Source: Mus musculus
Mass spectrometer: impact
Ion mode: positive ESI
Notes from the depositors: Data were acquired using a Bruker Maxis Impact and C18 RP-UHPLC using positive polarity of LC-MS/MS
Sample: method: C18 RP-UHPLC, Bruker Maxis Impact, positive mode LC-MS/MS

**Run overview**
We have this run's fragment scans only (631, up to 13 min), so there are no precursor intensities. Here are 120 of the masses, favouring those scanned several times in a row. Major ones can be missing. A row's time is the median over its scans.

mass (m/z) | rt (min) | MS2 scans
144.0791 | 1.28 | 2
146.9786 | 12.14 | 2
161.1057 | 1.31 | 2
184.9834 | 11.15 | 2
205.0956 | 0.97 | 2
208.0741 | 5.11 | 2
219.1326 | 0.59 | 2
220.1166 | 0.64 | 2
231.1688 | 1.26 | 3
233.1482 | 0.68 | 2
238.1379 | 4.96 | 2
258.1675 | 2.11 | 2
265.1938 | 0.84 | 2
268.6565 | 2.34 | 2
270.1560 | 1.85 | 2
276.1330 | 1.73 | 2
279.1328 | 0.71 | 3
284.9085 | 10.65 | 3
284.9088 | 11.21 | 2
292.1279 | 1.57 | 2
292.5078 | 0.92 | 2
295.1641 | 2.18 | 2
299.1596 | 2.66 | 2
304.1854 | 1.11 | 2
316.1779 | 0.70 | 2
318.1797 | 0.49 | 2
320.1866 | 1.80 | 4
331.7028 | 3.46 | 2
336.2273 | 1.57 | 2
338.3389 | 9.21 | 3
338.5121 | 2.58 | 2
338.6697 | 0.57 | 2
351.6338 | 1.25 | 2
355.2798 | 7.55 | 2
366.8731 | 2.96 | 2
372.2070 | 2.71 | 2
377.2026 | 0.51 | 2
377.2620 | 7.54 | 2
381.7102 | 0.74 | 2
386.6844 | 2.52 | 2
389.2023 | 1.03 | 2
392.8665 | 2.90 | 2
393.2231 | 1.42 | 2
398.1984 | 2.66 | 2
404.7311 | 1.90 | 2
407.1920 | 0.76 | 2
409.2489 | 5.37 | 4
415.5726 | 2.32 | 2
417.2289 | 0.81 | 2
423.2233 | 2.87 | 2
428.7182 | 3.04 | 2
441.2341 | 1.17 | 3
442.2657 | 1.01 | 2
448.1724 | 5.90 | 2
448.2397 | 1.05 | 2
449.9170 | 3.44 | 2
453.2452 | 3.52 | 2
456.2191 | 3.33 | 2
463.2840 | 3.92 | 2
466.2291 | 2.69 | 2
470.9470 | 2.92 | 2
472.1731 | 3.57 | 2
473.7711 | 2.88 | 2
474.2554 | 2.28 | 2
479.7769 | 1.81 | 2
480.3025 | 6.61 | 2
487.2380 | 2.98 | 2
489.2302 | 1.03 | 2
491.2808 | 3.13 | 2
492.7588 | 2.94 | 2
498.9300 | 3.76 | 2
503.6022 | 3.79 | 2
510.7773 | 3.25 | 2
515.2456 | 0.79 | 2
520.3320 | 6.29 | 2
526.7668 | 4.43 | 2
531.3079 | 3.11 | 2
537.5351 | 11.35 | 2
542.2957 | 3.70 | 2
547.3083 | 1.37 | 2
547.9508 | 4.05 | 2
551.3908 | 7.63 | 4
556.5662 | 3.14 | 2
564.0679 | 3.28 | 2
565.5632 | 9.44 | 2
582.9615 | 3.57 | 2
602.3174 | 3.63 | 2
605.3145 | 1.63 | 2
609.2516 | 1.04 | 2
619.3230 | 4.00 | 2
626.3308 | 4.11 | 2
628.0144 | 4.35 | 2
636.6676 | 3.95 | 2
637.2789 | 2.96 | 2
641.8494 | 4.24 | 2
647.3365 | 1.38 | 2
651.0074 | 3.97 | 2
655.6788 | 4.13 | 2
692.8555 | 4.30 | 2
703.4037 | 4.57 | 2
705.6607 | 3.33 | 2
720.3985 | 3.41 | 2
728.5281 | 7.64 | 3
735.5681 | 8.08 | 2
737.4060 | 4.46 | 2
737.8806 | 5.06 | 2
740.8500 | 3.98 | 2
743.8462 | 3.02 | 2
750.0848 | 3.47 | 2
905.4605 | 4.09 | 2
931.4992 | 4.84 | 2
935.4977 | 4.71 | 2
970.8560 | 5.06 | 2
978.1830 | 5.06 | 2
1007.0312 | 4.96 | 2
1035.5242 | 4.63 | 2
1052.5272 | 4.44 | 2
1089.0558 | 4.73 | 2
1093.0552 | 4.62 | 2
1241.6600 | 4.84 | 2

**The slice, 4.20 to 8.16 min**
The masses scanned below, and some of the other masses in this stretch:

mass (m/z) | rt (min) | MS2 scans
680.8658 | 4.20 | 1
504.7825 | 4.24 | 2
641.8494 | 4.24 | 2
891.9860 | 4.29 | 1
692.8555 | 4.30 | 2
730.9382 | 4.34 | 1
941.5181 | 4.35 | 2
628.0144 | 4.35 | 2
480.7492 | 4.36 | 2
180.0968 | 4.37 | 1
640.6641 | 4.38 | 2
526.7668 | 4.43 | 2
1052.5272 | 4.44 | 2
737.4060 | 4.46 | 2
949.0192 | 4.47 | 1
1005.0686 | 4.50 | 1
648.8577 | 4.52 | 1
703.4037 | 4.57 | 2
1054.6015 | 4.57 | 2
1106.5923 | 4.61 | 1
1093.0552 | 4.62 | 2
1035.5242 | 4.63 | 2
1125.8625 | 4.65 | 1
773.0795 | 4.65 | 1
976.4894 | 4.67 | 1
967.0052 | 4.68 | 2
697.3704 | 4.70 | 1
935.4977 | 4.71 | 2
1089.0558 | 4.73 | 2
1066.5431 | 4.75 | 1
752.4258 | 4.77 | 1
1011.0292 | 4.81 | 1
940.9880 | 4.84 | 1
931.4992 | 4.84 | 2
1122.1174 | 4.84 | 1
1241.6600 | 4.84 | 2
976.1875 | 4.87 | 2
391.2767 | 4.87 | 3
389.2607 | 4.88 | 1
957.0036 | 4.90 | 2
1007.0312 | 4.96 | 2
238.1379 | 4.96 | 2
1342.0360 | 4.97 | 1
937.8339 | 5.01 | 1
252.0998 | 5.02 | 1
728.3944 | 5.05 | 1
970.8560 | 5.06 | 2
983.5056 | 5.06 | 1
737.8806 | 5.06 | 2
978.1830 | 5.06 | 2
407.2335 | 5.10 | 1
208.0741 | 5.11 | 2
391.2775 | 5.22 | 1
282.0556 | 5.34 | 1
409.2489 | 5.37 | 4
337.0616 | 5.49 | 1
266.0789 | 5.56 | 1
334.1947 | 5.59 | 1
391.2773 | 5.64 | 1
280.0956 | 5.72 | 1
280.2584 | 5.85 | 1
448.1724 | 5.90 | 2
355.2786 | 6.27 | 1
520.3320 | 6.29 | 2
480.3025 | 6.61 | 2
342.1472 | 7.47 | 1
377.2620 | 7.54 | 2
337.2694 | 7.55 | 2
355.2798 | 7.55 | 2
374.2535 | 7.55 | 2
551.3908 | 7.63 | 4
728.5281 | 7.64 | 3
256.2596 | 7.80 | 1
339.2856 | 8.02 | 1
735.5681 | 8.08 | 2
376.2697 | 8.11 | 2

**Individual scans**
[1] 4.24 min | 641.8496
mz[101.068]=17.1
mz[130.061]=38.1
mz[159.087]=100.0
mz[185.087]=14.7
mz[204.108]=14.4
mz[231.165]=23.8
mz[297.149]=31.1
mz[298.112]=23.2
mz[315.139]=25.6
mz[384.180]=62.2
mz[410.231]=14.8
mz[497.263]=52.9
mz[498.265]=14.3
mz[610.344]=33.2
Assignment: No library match. No confident formula. Small ions: 101.068 C4H9N2O+.

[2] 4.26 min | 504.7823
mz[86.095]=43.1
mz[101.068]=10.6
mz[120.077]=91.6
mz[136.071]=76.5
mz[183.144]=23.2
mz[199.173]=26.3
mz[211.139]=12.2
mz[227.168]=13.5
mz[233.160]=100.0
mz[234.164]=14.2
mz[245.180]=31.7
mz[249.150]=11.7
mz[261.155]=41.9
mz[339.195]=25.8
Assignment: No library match. No confident formula. Small ions: 101.068 C4H9N2O+, 86.095 C5H12N+. Often a marker: 86.095 (leucine or isoleucine immonium); isomers are possible.

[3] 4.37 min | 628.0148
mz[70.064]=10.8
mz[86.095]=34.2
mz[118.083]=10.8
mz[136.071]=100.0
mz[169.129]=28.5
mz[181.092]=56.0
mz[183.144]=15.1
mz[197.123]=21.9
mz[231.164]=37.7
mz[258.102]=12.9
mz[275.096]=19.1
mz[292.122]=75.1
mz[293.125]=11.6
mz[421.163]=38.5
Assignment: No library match. No confident formula. Small ions: 86.095 C5H12N+, 70.064 C4H8N+. Often a marker: 86.095 (leucine or isoleucine immonium); isomers are possible.

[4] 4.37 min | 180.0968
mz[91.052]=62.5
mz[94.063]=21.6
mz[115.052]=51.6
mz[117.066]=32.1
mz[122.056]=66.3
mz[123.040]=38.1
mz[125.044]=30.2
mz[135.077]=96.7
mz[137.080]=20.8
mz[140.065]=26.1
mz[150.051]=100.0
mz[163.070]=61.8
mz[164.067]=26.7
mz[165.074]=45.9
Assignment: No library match. No confident formula. Losses from the precursor: NH3 to 163.070, CH3NO to 135.077.

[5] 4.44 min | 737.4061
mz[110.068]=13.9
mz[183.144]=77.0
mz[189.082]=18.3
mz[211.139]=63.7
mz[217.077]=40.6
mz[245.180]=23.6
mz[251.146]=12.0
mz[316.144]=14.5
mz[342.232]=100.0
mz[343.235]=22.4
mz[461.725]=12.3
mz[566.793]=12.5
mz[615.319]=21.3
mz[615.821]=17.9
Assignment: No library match. No confident formula.

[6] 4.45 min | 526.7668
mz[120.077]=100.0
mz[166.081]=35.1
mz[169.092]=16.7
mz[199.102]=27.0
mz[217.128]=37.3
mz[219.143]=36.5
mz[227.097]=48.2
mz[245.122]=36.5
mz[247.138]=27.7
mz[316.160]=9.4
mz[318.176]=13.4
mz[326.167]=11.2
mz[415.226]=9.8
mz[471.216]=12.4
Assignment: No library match. No confident formula.

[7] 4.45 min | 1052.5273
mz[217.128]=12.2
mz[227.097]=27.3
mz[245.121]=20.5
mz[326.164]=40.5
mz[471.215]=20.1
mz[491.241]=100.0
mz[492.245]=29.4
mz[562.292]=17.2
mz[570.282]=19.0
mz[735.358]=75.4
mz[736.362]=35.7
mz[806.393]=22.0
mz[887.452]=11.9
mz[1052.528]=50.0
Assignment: [M+H]+ of C55H73N9O12; a weak lead is CC(NC(=O)C(NC(=O)C(N)Cc1ccccc1)C(C)C)C(=O)N1CCCC1C(=O)NC(Cc1ccccc1)C(=O)N1CCCC1C(=O)NC(CCC(=O)O)C(=O)NC(C(=O)NC(Cc1ccccc1)C(=O)O)C(C)C or something close to it. (p = 0.61). Likely class: Carboxylic acids and derivatives. This scan alone may not settle the call.
Peak assignments: 1052.528: precursor; 217.128: C8H17N4O3+

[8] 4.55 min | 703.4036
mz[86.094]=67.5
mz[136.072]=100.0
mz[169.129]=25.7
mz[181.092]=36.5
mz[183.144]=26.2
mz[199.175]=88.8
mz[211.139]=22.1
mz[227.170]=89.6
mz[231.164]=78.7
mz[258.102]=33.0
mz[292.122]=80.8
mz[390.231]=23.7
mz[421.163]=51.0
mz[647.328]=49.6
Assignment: Level 4: C42H48F2N8 | [M+H]+.
Peak assignments: 647.328: C38H41F2N8+ (loss of C4H8); 390.231: C25H29FN3+; 292.122: C18H15FN3+; 258.102: C17H12N3+; 231.164: C12H21F2N2+; 227.170: C8H19N8+; 86.094: C5H12N+

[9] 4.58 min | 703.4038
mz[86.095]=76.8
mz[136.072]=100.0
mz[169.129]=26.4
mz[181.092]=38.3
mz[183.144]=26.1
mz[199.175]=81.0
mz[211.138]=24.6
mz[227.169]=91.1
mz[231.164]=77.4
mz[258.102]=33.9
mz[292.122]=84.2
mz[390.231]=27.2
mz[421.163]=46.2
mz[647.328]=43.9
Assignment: C42H49F2N8+ fits the precursor's mass; [M+H]+ of C42H48F2N8. Structure not assigned.
Peak assignments: 647.328: C38H41F2N8+ (loss of C4H8); 390.231: C25H29FN3+; 292.122: C18H15FN3+; 258.102: C17H12N3+; 231.164: C12H21F2N2+; 227.169: C8H19N8+; 86.095: C5H12N+

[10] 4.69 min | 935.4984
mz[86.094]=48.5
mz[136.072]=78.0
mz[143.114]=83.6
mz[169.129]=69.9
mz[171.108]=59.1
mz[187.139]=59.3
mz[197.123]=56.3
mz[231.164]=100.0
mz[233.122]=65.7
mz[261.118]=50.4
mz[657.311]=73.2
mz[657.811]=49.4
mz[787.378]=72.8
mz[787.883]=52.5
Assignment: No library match. No confident formula. Small ions: 86.094 C5H12N+. Often a marker: 86.094 (leucine or isoleucine immonium); isomers are possible.

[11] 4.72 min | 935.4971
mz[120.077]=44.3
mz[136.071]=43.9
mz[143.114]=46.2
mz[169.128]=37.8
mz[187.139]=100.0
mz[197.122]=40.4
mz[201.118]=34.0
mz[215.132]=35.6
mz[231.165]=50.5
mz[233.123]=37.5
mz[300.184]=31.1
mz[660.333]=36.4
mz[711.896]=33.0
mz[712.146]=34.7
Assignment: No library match. No confident formula.

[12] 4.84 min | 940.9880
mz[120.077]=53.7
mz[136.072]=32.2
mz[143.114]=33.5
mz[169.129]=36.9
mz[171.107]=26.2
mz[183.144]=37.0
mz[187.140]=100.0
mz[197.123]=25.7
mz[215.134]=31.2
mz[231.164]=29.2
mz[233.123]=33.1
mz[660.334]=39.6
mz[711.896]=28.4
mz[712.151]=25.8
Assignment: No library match. No confident formula.

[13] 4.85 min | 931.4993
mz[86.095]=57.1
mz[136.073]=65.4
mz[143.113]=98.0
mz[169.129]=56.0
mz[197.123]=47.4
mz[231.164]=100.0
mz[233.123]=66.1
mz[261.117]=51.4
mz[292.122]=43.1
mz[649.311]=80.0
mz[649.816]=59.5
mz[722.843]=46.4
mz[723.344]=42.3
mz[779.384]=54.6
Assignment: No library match. No confident formula. Small ions: 86.095 C5H12N+. Often a marker: 86.095 (leucine or isoleucine immonium); isomers are possible.

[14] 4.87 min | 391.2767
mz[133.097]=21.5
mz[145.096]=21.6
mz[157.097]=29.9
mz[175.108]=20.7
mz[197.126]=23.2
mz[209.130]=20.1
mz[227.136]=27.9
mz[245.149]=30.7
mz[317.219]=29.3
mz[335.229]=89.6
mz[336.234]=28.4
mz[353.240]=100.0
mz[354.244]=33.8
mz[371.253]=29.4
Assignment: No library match. Formula candidates: C19H39N2O6+, score 0.19.

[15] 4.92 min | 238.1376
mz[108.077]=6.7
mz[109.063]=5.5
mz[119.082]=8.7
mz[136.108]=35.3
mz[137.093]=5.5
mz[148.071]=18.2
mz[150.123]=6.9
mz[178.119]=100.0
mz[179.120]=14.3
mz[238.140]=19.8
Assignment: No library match. Formula candidates: C8H20N3O5+, score 0.29.

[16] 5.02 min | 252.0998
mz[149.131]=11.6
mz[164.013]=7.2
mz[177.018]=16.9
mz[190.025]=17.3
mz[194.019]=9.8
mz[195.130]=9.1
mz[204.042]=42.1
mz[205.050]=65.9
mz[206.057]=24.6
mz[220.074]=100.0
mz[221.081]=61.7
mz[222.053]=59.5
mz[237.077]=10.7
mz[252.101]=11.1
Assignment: C16H14NO2+ fits the precursor's mass; [M+H]+ of C16H13NO2. Structure not assigned.
Peak assignments: 252.101: precursor; 222.053: C14H8NO2+ (loss of C2H6); 220.074: C15H10NO+ (loss of CH4O); 206.057: C14H8NO+ (loss of C2H6O)

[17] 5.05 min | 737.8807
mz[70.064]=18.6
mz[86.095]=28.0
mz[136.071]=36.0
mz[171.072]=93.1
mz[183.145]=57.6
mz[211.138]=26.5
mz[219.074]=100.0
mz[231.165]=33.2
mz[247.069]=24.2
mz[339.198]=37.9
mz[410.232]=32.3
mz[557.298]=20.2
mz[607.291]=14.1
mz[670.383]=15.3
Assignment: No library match. No confident formula. Small ions: 86.095 C5H12N+, 70.064 C4H8N+. Often a marker: 86.095 (leucine or isoleucine immonium), 70.064 (proline immonium); isomers are possible.

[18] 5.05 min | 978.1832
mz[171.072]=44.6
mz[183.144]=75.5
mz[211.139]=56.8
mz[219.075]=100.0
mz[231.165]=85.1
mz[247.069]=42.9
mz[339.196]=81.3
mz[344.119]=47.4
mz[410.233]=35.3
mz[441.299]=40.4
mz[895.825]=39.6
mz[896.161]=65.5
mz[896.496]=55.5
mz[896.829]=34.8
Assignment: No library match. No confident formula.

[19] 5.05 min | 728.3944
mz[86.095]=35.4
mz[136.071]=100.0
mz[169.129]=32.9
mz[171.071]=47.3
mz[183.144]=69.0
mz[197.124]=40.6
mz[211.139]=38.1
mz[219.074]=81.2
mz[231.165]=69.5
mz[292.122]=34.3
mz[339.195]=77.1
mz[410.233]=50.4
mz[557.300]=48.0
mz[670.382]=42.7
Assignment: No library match. No confident formula. Small ions: 86.095 C5H12N+. Often a marker: 86.095 (leucine or isoleucine immonium); isomers are possible.

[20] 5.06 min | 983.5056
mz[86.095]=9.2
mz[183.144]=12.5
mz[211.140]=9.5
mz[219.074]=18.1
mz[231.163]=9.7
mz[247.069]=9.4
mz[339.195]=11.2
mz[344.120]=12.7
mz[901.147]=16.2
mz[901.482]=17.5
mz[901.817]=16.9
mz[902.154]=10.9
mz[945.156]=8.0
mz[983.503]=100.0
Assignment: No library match. No confident formula. Small ions: 86.095 C5H12N+. Often a marker: 86.095 (leucine or isoleucine immonium); isomers are possible.

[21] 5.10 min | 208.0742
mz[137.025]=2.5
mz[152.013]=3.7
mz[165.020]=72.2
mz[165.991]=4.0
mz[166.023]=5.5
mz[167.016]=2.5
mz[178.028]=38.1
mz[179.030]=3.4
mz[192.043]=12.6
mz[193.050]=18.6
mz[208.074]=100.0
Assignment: Ion C14H10NO+; neutral C14H9NO, RDBE 11; structure open.

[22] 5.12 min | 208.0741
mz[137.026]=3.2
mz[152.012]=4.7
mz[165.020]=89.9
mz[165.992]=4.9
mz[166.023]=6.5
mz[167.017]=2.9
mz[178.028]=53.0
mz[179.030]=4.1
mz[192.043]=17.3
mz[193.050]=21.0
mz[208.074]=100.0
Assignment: Formula only (level 4): C14H9NO, [M+H]+.

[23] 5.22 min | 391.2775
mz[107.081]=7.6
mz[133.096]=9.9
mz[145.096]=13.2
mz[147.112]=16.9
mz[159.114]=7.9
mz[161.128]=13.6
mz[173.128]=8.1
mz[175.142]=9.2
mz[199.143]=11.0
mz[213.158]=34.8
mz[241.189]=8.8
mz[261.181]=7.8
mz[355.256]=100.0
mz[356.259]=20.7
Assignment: Ion formula probably C24H39O4+. This scan alone may not settle the call. Some main peaks are unassigned, so the spectrum may be mixed.

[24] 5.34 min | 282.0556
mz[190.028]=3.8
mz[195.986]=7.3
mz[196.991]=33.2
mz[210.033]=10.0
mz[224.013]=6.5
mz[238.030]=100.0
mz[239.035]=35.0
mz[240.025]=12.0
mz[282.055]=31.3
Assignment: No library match. Formula candidates: C10H13NNaO7+, score 0.16.

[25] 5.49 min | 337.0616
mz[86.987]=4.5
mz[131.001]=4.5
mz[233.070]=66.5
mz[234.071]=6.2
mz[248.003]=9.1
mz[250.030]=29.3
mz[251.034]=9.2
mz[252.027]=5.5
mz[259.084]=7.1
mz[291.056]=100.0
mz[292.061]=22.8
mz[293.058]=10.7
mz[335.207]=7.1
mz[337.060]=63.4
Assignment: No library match. Formula candidates: C15H14FN2O4S+, score 0.13. Losses from the precursor: CH2O2 to 291.056.

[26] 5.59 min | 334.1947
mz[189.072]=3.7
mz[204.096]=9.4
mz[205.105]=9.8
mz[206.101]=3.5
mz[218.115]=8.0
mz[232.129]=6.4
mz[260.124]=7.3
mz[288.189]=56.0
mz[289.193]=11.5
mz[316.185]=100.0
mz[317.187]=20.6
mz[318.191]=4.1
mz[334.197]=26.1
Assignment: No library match. Formula candidates: C14H28N3O6+, score 0.66. If right, neutral C14H27N3O6, [M+H]+. If C14H28N3O6+: fragment formulas: 316.185 C14H26N3O5+, 288.189 C13H26N3O4+, 260.124 C10H18N3O5+, 232.129 C9H18N3O4+, 218.115 C13H16NO2+, 205.105 C9H17O5+, 204.096 C7H14N3O4+. Losses from the precursor: H2O to 316.185, CH2O2 to 288.189.

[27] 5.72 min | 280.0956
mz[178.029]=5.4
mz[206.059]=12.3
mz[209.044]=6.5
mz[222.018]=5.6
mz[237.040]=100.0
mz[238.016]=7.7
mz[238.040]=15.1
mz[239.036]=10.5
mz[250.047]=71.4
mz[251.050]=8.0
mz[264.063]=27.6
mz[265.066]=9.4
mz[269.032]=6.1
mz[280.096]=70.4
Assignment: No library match. Formula candidates: C17H14NO3+, score 0.81. If right, neutral C17H13NO3, [M+H]+. If C17H14NO3+: fragments: 264.063 C16H10NO3+, 250.047 C15H8NO3+, 206.059 C14H8NO+.

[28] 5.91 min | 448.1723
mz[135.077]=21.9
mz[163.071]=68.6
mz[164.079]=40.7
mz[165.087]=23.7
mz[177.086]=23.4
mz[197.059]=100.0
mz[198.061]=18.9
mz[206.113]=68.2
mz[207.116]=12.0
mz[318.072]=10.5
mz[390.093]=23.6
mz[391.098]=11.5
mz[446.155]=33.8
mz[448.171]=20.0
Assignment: C23H30NO6S+; most likely C23H29NO6S as [M+H]+. No structure assigned.

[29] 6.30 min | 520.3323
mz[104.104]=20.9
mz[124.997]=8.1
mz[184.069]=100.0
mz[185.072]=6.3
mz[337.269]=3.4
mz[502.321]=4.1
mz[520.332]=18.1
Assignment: Tentatively the lipid LPC 18:2 (C26H50NO7P, [M+H]+). (p = 0.67).
Peak assignments: 520.332: precursor; 502.321: C26H49NO6P+ (loss of H2O); 184.069: C5H15NO4P+; 124.997: C2H6O4P+; 104.104: C5H14NO+

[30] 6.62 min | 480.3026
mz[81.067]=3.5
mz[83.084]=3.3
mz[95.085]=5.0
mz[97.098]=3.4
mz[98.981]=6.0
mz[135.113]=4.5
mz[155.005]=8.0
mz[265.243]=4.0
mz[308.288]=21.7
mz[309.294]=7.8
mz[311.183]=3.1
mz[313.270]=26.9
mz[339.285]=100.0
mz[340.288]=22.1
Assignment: Lipid: LPE 18:1 (C23H46NO7P, [M+H]+).
Peak assignments: 339.285: C21H39O3+; 313.270: C19H37O3+; 308.288: C20H38NO+; 95.085: C7H11+

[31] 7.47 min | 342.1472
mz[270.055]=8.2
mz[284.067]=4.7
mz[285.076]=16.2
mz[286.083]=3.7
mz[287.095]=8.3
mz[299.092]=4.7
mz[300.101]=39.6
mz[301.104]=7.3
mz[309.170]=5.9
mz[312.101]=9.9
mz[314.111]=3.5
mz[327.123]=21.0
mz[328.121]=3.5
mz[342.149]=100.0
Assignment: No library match. Formula candidates: C23H20NO2+, score 0.54. If C23H20NO2+: fragment formulas: 314.111 C21H16NO2+, 312.101 C21H14NO2+, 300.101 C20H14NO2+, 286.083 C19H12NO2+, 284.067 C19H10NO2+. Losses from the precursor: C3H6 to 300.101.

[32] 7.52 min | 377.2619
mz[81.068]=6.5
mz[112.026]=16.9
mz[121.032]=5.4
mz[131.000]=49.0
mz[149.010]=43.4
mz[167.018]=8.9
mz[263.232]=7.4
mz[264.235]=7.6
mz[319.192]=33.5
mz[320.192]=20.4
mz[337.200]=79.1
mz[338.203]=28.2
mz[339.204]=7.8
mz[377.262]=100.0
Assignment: The ion is C21H38NaO4+. Another ion of the same compound would help confirm this. Some main peaks are unassigned, so the spectrum may be mixed.

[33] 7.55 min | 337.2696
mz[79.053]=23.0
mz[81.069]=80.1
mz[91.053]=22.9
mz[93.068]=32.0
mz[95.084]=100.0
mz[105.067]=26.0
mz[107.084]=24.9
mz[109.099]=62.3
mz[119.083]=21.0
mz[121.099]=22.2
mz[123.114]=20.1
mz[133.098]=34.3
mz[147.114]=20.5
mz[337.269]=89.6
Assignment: Tentatively the lipid MG 18:2 (C21H38O4, [M+H-H2O]+). (p = 0.58).
Peak assignments: 337.269: precursor; 147.114: C11H15+; 123.114: C9H15+; 121.099: C9H13+; 119.083: C9H11+; 109.099: C8H13+; 107.084: C8H11+; 105.067: C8H9+; 95.084: C7H11+; 93.068: C7H9+; 91.053: C7H7+; 81.069: C6H9+; 79.053: C6H7+

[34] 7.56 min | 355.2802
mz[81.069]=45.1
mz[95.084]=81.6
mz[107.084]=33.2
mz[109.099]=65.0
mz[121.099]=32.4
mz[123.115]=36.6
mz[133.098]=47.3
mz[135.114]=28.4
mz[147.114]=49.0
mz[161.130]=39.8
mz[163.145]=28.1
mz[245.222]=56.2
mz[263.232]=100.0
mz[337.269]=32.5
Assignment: Elutes with scan 33, and the two masses fit one molecule, C21H38O4, as [M+H-H2O]+ there and [M+H]+ here. The ion is then C21H39O4+.
Peak assignments: 337.269: C21H37O3+ (loss of H2O); 263.232: C18H31O+ (loss of C3H8O3); 245.222: C18H29+; 163.145: C12H19+; 161.130: C12H17+; 147.114: C11H15+; 135.114: C10H15+; 133.098: C10H13+; 123.115: C9H15+; 121.099: C9H13+; 109.099: C8H13+; 107.084: C8H11+; 95.084: C7H11+; 81.069: C6H9+

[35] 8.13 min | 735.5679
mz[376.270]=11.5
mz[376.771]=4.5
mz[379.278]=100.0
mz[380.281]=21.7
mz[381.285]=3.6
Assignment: The ion is C42H80NaO8+. This scan alone may not settle the call. (p = 0.91)

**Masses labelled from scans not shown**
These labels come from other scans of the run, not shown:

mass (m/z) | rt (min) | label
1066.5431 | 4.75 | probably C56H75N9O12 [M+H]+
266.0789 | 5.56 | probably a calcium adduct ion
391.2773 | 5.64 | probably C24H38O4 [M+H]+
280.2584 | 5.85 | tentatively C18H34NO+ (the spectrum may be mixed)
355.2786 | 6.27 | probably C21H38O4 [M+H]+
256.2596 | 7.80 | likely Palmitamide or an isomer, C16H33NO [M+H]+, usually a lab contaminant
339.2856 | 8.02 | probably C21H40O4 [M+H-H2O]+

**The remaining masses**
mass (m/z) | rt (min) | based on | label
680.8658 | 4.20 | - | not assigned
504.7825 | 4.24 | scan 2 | not assigned
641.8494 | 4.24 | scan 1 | not assigned
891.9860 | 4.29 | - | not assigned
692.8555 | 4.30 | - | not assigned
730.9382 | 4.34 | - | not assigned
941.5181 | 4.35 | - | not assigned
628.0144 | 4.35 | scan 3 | not assigned
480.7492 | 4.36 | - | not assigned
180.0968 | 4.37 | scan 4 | not assigned
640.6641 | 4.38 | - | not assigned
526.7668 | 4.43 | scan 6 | not assigned
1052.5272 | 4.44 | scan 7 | tentatively CC(NC(=O)C(NC(=O)C(N)Cc1ccccc1)C(C)C)C(=O)N1CCCC1C(=O)NC(Cc1ccccc1)C(=O)N1CCCC1C(=O)NC(CCC(=O)O)C(=O)NC(C(=O)NC(Cc1ccccc1)C(=O)O)C(C)C or an isomer, C55H73N9O12 [M+H]+
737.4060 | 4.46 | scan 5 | not assigned
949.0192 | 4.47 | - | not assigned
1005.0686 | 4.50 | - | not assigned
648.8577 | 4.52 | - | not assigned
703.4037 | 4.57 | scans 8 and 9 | probably C42H48F2N8 [M+H]+
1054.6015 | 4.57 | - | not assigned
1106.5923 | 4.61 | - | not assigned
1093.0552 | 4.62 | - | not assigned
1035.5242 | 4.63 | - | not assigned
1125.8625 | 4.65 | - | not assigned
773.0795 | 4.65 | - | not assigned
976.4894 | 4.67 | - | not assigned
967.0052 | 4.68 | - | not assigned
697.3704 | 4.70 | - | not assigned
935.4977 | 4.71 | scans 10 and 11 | not assigned
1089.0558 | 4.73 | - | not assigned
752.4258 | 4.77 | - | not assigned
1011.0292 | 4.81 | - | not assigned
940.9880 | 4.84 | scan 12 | not assigned
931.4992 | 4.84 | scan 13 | not assigned
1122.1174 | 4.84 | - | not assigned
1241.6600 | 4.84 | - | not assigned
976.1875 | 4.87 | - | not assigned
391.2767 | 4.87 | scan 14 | not assigned
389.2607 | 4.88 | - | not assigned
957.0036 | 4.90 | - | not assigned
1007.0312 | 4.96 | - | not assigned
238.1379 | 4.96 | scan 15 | not assigned
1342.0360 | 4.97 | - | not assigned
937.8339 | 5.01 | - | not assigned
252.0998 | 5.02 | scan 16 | probably C16H13NO2 [M+H]+
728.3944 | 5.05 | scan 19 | not assigned
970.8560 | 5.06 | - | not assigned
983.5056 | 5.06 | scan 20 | not assigned
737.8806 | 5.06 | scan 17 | not assigned
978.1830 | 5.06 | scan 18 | not assigned
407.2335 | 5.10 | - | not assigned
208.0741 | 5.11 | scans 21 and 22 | probably C14H9NO [M+H]+
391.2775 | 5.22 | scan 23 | tentatively C24H39O4+ (the spectrum may be mixed)
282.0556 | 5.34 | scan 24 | not assigned
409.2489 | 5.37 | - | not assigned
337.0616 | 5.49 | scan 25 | not assigned
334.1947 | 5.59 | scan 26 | not assigned
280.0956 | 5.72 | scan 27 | not assigned
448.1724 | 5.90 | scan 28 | probably C23H29NO6S [M+H]+
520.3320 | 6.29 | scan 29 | tentatively LPC 18:2, C26H50NO7P [M+H]+
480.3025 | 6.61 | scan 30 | LPE 18:1, C23H46NO7P [M+H]+
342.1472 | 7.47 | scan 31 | not assigned
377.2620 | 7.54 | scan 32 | probably C21H38NaO4+ (the spectrum may be mixed)
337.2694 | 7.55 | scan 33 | tentatively MG 18:2, C21H38O4 [M+H-H2O]+
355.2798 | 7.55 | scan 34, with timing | probably [M+H]+ of the molecule that gives 337.2694 (tentatively MG 18:2)
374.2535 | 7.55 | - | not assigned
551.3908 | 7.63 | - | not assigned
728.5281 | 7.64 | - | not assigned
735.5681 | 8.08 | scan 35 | probably C42H80NaO8+
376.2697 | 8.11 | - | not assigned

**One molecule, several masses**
- At 7.55 min, 2 masses probably come from one molecule, tentatively MG 18:2 (C21H38O4): 337.2694 [M+H-H2O]+ and 355.2798 [M+H]+.